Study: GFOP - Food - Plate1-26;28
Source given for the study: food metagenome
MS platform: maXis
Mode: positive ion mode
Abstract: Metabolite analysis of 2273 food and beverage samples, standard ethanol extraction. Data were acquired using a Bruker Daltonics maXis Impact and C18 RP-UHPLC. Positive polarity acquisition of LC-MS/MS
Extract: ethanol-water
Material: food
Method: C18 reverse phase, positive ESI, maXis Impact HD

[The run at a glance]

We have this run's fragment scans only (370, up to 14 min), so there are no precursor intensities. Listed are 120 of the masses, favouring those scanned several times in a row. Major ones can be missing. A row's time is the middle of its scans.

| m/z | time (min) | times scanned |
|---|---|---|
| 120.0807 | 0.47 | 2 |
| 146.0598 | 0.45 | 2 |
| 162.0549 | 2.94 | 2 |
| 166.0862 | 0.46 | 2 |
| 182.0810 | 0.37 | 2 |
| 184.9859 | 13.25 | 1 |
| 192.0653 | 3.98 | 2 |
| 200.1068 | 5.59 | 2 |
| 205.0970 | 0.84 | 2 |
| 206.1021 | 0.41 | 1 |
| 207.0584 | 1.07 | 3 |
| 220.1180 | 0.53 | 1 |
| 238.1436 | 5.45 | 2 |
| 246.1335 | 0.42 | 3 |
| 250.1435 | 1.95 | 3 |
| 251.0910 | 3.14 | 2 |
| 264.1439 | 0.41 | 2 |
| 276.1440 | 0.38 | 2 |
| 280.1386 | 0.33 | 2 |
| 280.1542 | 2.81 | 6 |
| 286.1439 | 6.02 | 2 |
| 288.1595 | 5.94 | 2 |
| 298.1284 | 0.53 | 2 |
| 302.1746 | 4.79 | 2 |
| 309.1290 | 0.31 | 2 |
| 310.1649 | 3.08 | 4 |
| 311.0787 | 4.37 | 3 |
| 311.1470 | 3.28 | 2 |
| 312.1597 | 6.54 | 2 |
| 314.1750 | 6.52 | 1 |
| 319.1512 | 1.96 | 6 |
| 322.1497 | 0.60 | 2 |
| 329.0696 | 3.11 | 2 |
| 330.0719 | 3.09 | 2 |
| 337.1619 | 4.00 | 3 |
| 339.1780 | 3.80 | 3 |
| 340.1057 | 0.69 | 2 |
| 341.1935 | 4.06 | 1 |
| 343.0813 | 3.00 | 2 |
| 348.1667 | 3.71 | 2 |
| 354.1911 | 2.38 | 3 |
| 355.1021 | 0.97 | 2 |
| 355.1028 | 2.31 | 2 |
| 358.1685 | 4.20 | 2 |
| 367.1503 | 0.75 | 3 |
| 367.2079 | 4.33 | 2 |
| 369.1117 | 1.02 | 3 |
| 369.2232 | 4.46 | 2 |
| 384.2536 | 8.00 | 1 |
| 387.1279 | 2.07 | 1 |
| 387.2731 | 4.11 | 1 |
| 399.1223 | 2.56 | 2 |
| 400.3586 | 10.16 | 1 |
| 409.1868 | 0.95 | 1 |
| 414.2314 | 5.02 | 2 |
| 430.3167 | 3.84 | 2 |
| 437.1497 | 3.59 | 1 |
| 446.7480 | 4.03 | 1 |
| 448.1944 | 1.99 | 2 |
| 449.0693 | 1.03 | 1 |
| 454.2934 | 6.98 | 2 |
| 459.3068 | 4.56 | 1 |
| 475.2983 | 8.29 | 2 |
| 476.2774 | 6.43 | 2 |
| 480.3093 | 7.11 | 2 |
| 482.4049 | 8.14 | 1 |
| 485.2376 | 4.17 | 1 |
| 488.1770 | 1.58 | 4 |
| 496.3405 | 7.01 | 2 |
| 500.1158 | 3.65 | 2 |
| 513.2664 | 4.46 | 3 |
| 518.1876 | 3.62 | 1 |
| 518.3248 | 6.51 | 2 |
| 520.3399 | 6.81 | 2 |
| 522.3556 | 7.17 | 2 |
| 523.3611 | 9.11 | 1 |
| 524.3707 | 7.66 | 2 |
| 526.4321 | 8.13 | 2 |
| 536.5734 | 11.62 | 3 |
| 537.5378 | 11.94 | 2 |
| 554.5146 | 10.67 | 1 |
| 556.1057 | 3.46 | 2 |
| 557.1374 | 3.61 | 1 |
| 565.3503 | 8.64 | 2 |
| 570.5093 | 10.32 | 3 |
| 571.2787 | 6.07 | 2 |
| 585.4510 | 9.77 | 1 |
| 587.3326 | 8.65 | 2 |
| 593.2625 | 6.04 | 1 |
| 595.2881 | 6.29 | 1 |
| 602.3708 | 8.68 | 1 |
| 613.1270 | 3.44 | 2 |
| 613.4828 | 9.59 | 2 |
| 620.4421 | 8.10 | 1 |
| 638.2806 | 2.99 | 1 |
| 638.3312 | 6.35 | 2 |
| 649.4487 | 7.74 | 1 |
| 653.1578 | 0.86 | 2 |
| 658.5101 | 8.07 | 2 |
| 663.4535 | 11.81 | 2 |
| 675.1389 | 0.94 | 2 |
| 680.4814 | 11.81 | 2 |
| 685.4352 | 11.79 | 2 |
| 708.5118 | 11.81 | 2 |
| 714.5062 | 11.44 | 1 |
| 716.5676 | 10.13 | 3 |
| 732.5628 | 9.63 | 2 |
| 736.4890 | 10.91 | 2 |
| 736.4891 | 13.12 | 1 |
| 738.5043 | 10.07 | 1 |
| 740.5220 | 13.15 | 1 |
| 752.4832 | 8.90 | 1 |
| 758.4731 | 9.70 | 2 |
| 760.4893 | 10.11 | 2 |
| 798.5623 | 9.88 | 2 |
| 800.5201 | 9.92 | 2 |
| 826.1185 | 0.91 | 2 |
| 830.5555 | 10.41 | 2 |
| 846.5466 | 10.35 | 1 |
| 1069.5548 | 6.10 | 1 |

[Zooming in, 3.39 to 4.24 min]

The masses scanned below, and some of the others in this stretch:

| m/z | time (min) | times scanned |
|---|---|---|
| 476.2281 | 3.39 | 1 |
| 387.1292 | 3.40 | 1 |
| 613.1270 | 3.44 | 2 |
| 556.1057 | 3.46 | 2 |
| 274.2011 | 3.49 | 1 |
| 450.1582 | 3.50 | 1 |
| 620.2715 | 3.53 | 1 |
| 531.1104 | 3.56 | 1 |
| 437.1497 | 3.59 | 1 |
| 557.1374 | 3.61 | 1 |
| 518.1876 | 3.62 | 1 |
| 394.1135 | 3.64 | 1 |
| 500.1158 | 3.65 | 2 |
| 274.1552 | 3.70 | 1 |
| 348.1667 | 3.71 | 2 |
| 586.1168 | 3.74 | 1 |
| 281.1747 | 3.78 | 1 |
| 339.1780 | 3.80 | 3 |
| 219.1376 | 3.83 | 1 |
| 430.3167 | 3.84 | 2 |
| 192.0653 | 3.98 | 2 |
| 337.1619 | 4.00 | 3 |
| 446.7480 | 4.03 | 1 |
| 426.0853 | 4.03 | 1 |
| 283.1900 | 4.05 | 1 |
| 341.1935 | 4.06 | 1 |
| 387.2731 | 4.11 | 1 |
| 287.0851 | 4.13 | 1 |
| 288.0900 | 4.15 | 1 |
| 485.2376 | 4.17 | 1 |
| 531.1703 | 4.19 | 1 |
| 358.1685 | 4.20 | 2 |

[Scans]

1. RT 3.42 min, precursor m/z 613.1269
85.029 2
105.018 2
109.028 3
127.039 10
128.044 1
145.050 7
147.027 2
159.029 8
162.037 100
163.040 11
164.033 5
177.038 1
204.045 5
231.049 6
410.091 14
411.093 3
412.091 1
By mass alone: 159.029 C6H7O5+, 127.039 C6H7O3+.

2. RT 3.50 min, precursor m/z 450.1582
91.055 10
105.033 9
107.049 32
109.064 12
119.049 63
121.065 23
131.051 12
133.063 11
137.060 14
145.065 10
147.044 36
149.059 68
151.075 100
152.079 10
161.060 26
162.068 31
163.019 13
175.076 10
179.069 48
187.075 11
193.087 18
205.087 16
By mass alone: 121.065 C8H9O+, 107.049 C7H7O+.

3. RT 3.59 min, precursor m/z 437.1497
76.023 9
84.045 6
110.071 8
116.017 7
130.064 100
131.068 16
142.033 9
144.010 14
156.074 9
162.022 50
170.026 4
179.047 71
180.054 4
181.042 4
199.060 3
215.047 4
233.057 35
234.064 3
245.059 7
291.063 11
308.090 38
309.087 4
Level 3: C19H24N4O6S | [M+H]+ | O=C(O)CNC(=O)C(CS)NC(=O)CCC(NCc1c[nH]c2ccccc12)C(=O)O or isomer.
Fragment ions:
170.026 C7H8NO2S+
162.022 C5H8NO3S+
144.010 C5H6NO2S+
130.064 C9H8N+
116.017 C4H6NOS+
84.045 C4H6NO+

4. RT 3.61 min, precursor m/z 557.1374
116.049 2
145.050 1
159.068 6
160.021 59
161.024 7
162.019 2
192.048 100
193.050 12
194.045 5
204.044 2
Ranked ion formulas (unconfirmed): C24H26N2NaO12+, score 0.54. If right, neutral C24H26N2O12, [M+Na]+. If C24H26N2NaO12+: peaks explained: 194.045 C9H8NO4+, 192.048 C4H11NNaO6+, 160.021 C3H7NNaO5+.

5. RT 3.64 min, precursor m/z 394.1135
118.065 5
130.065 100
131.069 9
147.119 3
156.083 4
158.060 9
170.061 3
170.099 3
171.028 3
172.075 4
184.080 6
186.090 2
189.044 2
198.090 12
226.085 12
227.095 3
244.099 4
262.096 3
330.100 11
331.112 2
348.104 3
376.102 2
Tentative composition C18H20NO9+. This ion alone may not settle the call. Estimated probability 0.57.
Fragment ions:
226.085 C14H12NO2+
198.090 C13H12NO+
172.075 C11H10NO+
158.060 C10H8NO+
130.065 C9H8N+
118.065 C8H8N+

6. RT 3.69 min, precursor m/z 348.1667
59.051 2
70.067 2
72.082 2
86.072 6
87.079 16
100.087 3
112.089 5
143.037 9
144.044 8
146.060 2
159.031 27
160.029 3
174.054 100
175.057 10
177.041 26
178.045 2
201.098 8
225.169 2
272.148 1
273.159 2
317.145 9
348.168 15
Ion C16H22N5O4+, likely [M+H]+ of C16H21N5O4; structure open. Estimated probability 0.99. Likely class: Carboxylic acids and derivatives.
Fragment ions:
348.168 C16H22N5O4+ precursor
201.098 C7H13N4O3+
177.041 C7H5N4O2+
174.054 C10H8NO2+
144.044 C9H6NO+
86.072 C3H8N3+

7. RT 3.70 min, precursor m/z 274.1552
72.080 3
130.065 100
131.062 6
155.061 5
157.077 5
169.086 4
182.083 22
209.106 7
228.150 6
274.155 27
Tentative composition C15H20N3O2+. This ion alone may not settle the call. Estimated probability 0.63.
Fragment ions:
274.155 C15H20N3O2+ precursor
228.150 C14H18N3+ loss of CH2O2
209.106 C14H13N2+
182.083 C12H10N2+•
155.061 C10H7N2+
130.065 C9H8N+

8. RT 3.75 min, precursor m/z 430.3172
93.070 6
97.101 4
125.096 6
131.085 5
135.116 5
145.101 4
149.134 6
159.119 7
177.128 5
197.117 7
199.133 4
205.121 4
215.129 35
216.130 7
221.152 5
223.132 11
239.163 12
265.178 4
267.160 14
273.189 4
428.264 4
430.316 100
By mass alone: 145.101 C11H13+, 135.116 C10H15+, 131.085 C10H11+, 97.101 C7H13+, 93.070 C7H9+.

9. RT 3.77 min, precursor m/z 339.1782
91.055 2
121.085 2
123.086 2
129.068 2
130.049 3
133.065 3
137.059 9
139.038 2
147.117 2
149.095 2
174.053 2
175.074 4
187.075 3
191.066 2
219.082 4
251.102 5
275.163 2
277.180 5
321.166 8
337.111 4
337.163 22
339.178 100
Tentative composition C16H28NaO6+. This scan alone may not settle the call.

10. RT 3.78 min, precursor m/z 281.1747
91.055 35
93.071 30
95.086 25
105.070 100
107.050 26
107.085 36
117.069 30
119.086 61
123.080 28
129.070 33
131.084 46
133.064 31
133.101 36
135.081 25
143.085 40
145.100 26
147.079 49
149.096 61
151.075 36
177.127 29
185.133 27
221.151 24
Likely CC1CCCC=CC2CC(O)CC2C(O)C=CC(=O)O1 or a close isomer (C16H24O4, [M+H]+). Estimated probability 0.73.
Candidates for C16H24O4 [M+H]+, with the chance of each:
CC1CCCC=CC2CC(O)CC2C(O)C=CC(=O)O1 (50%)
other (50%)
Fragment ions:
185.133 C14H17+
177.127 C12H17O+
151.075 C9H11O2+
149.096 C10H13O+
145.100 C11H13+
143.085 C11H11+
135.081 C9H11O+
133.101 C10H13+
129.070 C10H9+
123.080 C8H11O+
119.086 C9H11+
117.069 C9H9+
107.085 C8H11+
105.070 C8H9+
95.086 C7H11+
93.071 C7H9+
91.055 C7H7+

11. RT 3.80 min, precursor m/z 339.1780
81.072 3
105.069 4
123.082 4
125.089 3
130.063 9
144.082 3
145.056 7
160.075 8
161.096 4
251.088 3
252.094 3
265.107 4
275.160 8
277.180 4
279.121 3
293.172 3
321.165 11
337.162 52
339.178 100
Tentative composition C16H28NaO6+.

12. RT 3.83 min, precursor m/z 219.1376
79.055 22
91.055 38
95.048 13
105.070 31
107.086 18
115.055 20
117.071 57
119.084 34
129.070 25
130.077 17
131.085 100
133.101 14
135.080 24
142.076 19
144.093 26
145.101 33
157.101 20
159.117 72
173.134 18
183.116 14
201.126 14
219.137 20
Ion formula C14H19O2+; adduct and structure open. Estimated probability 1.00.
Fragment ions:
219.137 C14H19O2+ precursor
201.126 C14H17O+ loss of H2O
183.116 C14H15+ loss of 2 H2O
159.117 C12H15+ loss of C2H4O2
157.101 C12H13+ loss of C2H6O2
145.101 C11H13+ loss of C3H6O2
144.093 C11H12+•
135.080 C9H11O+ loss of C5H8O
133.101 C10H13+ loss of C4H6O2
131.085 C10H11+ loss of C4H8O2
130.077 C10H10+•
129.070 C10H9+ loss of C4H10O2
117.071 C9H9+
107.086 C8H11+
105.070 C8H9+
95.048 C6H7O+
91.055 C7H7+
79.055 C6H7+

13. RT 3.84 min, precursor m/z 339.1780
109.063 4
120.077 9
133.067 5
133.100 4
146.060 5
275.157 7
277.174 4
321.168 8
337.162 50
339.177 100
Tentative composition C16H28NaO6+.

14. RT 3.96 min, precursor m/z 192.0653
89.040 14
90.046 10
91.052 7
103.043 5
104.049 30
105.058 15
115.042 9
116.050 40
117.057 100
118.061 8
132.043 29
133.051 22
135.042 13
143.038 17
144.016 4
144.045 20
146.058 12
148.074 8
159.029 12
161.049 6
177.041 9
Tentative composition C10H10NO3+. May be an in-source fragment. Estimated probability 0.56.
Fragment ions:
144.045 C9H6NO+ loss of CH4O2
117.057 C8H7N+•
116.050 C8H6N+ loss of C2H4O3
105.058 C7H7N+•
104.049 C7H6N+ loss of C3H4O3

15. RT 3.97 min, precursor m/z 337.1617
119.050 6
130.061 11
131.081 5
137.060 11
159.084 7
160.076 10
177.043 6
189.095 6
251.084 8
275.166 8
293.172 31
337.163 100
Ion formula C16H26NaO6+; adduct and structure open. This scan alone may not settle the call.

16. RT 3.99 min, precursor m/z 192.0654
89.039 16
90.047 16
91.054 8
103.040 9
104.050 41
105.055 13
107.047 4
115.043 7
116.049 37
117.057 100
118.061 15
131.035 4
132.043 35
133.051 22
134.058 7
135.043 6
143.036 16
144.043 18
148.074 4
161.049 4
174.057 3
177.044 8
[M+H]+ of C10H9NO3; best candidate, uncertain: 1-Methoxyindole-3-carboxylic acid, COn1cc(C(=O)O)c2ccccc21. Estimated probability 0.64. Likely class: Indoles and derivatives.
Candidates for C10H9NO3 [M+H]+, with the chance of each:
1-Methoxyindole-3-carboxylic acid, COn1cc(C(=O)O)c2ccccc21 (64%)
other (36%)
Fragment ions:
143.036 C9H5NO+•
135.043 C8H7O2+ loss of C2H3NO
133.051 C8H7NO+•
132.043 C8H6NO+ loss of C2H4O2
117.057 C8H7N+•
116.049 C8H6N+ loss of C2H4O3
104.050 C7H6N+ loss of C3H4O3
91.054 C7H7+
90.047 C7H6+•
89.039 C7H5+

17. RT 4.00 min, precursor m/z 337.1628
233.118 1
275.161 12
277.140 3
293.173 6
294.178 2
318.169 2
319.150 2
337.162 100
Tentative composition C16H26NaO6+. Estimated probability 0.74.
Fragment ions:
337.162 C16H26NaO6+ precursor
319.150 C16H24NaO5+ loss of H2O
293.173 C15H26NaO4+ loss of CO2
277.140 C14H22NaO4+ loss of C2H4O2
275.161 C15H24NaO3+ loss of CH2O3

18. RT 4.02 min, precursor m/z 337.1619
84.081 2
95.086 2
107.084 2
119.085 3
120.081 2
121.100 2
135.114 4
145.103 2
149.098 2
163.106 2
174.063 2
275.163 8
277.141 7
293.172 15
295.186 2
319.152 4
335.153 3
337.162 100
Precursor loses H2O to 319.152, CO2 to 293.172, C2H4O2 to 277.141. By mass alone: 119.085 C9H11+, 95.086 C7H11+, 84.081 C5H10N+.

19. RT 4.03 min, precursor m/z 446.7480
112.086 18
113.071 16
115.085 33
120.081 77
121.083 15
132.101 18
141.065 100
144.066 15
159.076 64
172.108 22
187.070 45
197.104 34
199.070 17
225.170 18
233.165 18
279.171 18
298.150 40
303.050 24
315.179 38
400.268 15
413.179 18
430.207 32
By mass alone: 172.108 C7H14N3O2+, 159.076 C6H11N2O3+, 141.065 C6H9N2O2+, 120.081 C8H10N+, 113.071 C5H9N2O+.

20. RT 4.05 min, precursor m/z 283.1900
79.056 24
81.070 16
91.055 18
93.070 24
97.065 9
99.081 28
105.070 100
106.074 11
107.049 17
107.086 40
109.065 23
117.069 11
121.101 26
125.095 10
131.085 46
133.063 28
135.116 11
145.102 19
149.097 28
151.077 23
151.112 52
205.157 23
Ion formula C16H27O4+; adduct and structure open. Estimated probability 1.00.
Fragment ions:
151.112 C10H15O+
149.097 C10H13O+
145.102 C11H13+
135.116 C10H15+
131.085 C10H11+
125.095 C8H13O+
121.101 C9H13+
117.069 C9H9+
109.065 C7H9O+
107.086 C8H11+
107.049 C7H7O+
105.070 C8H9+
99.081 C6H11O+
97.065 C6H9O+
93.070 C7H9+
91.055 C7H7+
81.070 C6H9+

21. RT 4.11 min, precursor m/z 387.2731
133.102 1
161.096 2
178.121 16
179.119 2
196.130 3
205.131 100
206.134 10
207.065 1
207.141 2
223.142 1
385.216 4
Ion formula C20H36N4NaO2+; adduct and structure open. Estimated probability 0.98.
Fragment ions:
205.131 C10H18N2NaO+

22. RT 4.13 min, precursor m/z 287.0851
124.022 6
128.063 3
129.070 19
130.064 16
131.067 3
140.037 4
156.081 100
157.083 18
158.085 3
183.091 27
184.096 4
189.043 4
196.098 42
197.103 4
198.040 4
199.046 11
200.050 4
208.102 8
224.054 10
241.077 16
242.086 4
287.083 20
Tentative composition C15H15N2O2S+. Estimated probability 0.52.
Fragment ions:
287.083 C15H15N2O2S+ precursor
183.091 C12H11N2+
156.081 C11H10N+
130.064 C9H8N+
129.070 C10H9+
124.022 C6H6NS+

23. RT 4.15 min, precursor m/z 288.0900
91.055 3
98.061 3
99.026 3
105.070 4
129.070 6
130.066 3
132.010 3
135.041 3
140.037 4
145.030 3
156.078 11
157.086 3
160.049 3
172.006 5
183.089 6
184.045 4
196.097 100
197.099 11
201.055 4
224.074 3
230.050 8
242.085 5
Ion C12H18NO5S+, likely [M+H]+ of C12H17NO5S; structure open. Estimated probability 0.75.
Fragment ions:
242.085 C11H16NO3S+ loss of CH2O2
196.097 C10H14NO3+ loss of C2H4O2S
172.006 C6H6NO3S+
140.037 C3H10NO3S+
129.070 C10H9+

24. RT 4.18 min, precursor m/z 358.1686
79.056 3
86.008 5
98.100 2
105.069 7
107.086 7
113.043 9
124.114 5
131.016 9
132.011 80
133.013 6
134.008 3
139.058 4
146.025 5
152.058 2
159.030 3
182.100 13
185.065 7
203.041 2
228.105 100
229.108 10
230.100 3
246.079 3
Ranked ion formulas (unconfirmed): C17H28NO5S+, score 0.29. By mass alone: 107.086 C8H11+.

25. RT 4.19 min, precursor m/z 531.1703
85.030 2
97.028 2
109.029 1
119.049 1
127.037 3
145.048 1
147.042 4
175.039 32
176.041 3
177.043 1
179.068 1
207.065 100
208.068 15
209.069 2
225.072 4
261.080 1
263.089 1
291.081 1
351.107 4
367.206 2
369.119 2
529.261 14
Ion formula C23H31O14+; adduct and structure open. Estimated probability 1.00. Likely class: Cinnamic acids and derivatives.
Fragment ions:
351.107 C17H19O8+
207.065 C11H11O4+
175.039 C10H7O3+

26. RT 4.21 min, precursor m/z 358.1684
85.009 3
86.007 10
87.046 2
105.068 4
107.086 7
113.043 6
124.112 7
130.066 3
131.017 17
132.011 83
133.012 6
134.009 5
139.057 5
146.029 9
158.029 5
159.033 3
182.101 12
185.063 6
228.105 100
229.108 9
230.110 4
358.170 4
Ranked ion formulas (unconfirmed): C17H28NO5S+, score 0.38. By mass alone: 124.112 C8H14N+, 107.086 C8H11+.

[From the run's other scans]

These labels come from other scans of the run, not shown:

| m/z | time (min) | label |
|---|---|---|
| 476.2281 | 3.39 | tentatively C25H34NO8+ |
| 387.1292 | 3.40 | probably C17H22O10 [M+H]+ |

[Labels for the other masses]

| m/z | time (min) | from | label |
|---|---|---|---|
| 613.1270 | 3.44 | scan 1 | unlabelled |
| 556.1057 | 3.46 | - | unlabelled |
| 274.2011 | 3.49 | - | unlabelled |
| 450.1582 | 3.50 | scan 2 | unlabelled |
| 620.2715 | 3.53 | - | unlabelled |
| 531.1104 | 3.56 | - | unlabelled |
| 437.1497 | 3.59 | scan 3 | tentatively O=C(O)CNC(=O)C(CS)NC(=O)CCC(NCc1c[nH]c2ccccc12)C(=O)O or an isomer, C19H24N4O6S [M+H]+ |
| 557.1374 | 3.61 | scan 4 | unlabelled |
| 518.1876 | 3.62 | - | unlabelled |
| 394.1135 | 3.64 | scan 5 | tentatively C18H20NO9+ |
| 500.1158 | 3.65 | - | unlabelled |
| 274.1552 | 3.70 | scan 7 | tentatively C15H20N3O2+ |
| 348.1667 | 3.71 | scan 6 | probably C16H21N5O4 [M+H]+ |
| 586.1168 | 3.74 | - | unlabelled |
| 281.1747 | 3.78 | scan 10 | likely CC1CCCC=CC2CC(O)CC2C(O)C=CC(=O)O1 or an isomer, C16H24O4 [M+H]+ |
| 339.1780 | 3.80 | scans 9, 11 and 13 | tentatively C16H28NaO6+ |
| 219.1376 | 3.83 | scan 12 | C14H19O2+ |
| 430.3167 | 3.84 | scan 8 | unlabelled |
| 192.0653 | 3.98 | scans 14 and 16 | tentatively 1-Methoxyindole-3-carboxylic acid, C10H9NO3 [M+H]+ |
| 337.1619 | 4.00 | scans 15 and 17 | probably C16H26NaO6+ |
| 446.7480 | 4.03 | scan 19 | unlabelled |
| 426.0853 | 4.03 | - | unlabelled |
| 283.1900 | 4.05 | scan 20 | C16H27O4+ |
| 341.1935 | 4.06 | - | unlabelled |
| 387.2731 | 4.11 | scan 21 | C20H36N4NaO2+ |
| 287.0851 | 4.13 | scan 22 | tentatively C15H15N2O2S+ |
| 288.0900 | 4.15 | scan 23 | probably C12H17NO5S [M+H]+ |
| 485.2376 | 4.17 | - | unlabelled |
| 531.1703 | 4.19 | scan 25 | C23H31O14+ |
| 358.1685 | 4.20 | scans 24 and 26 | unlabelled |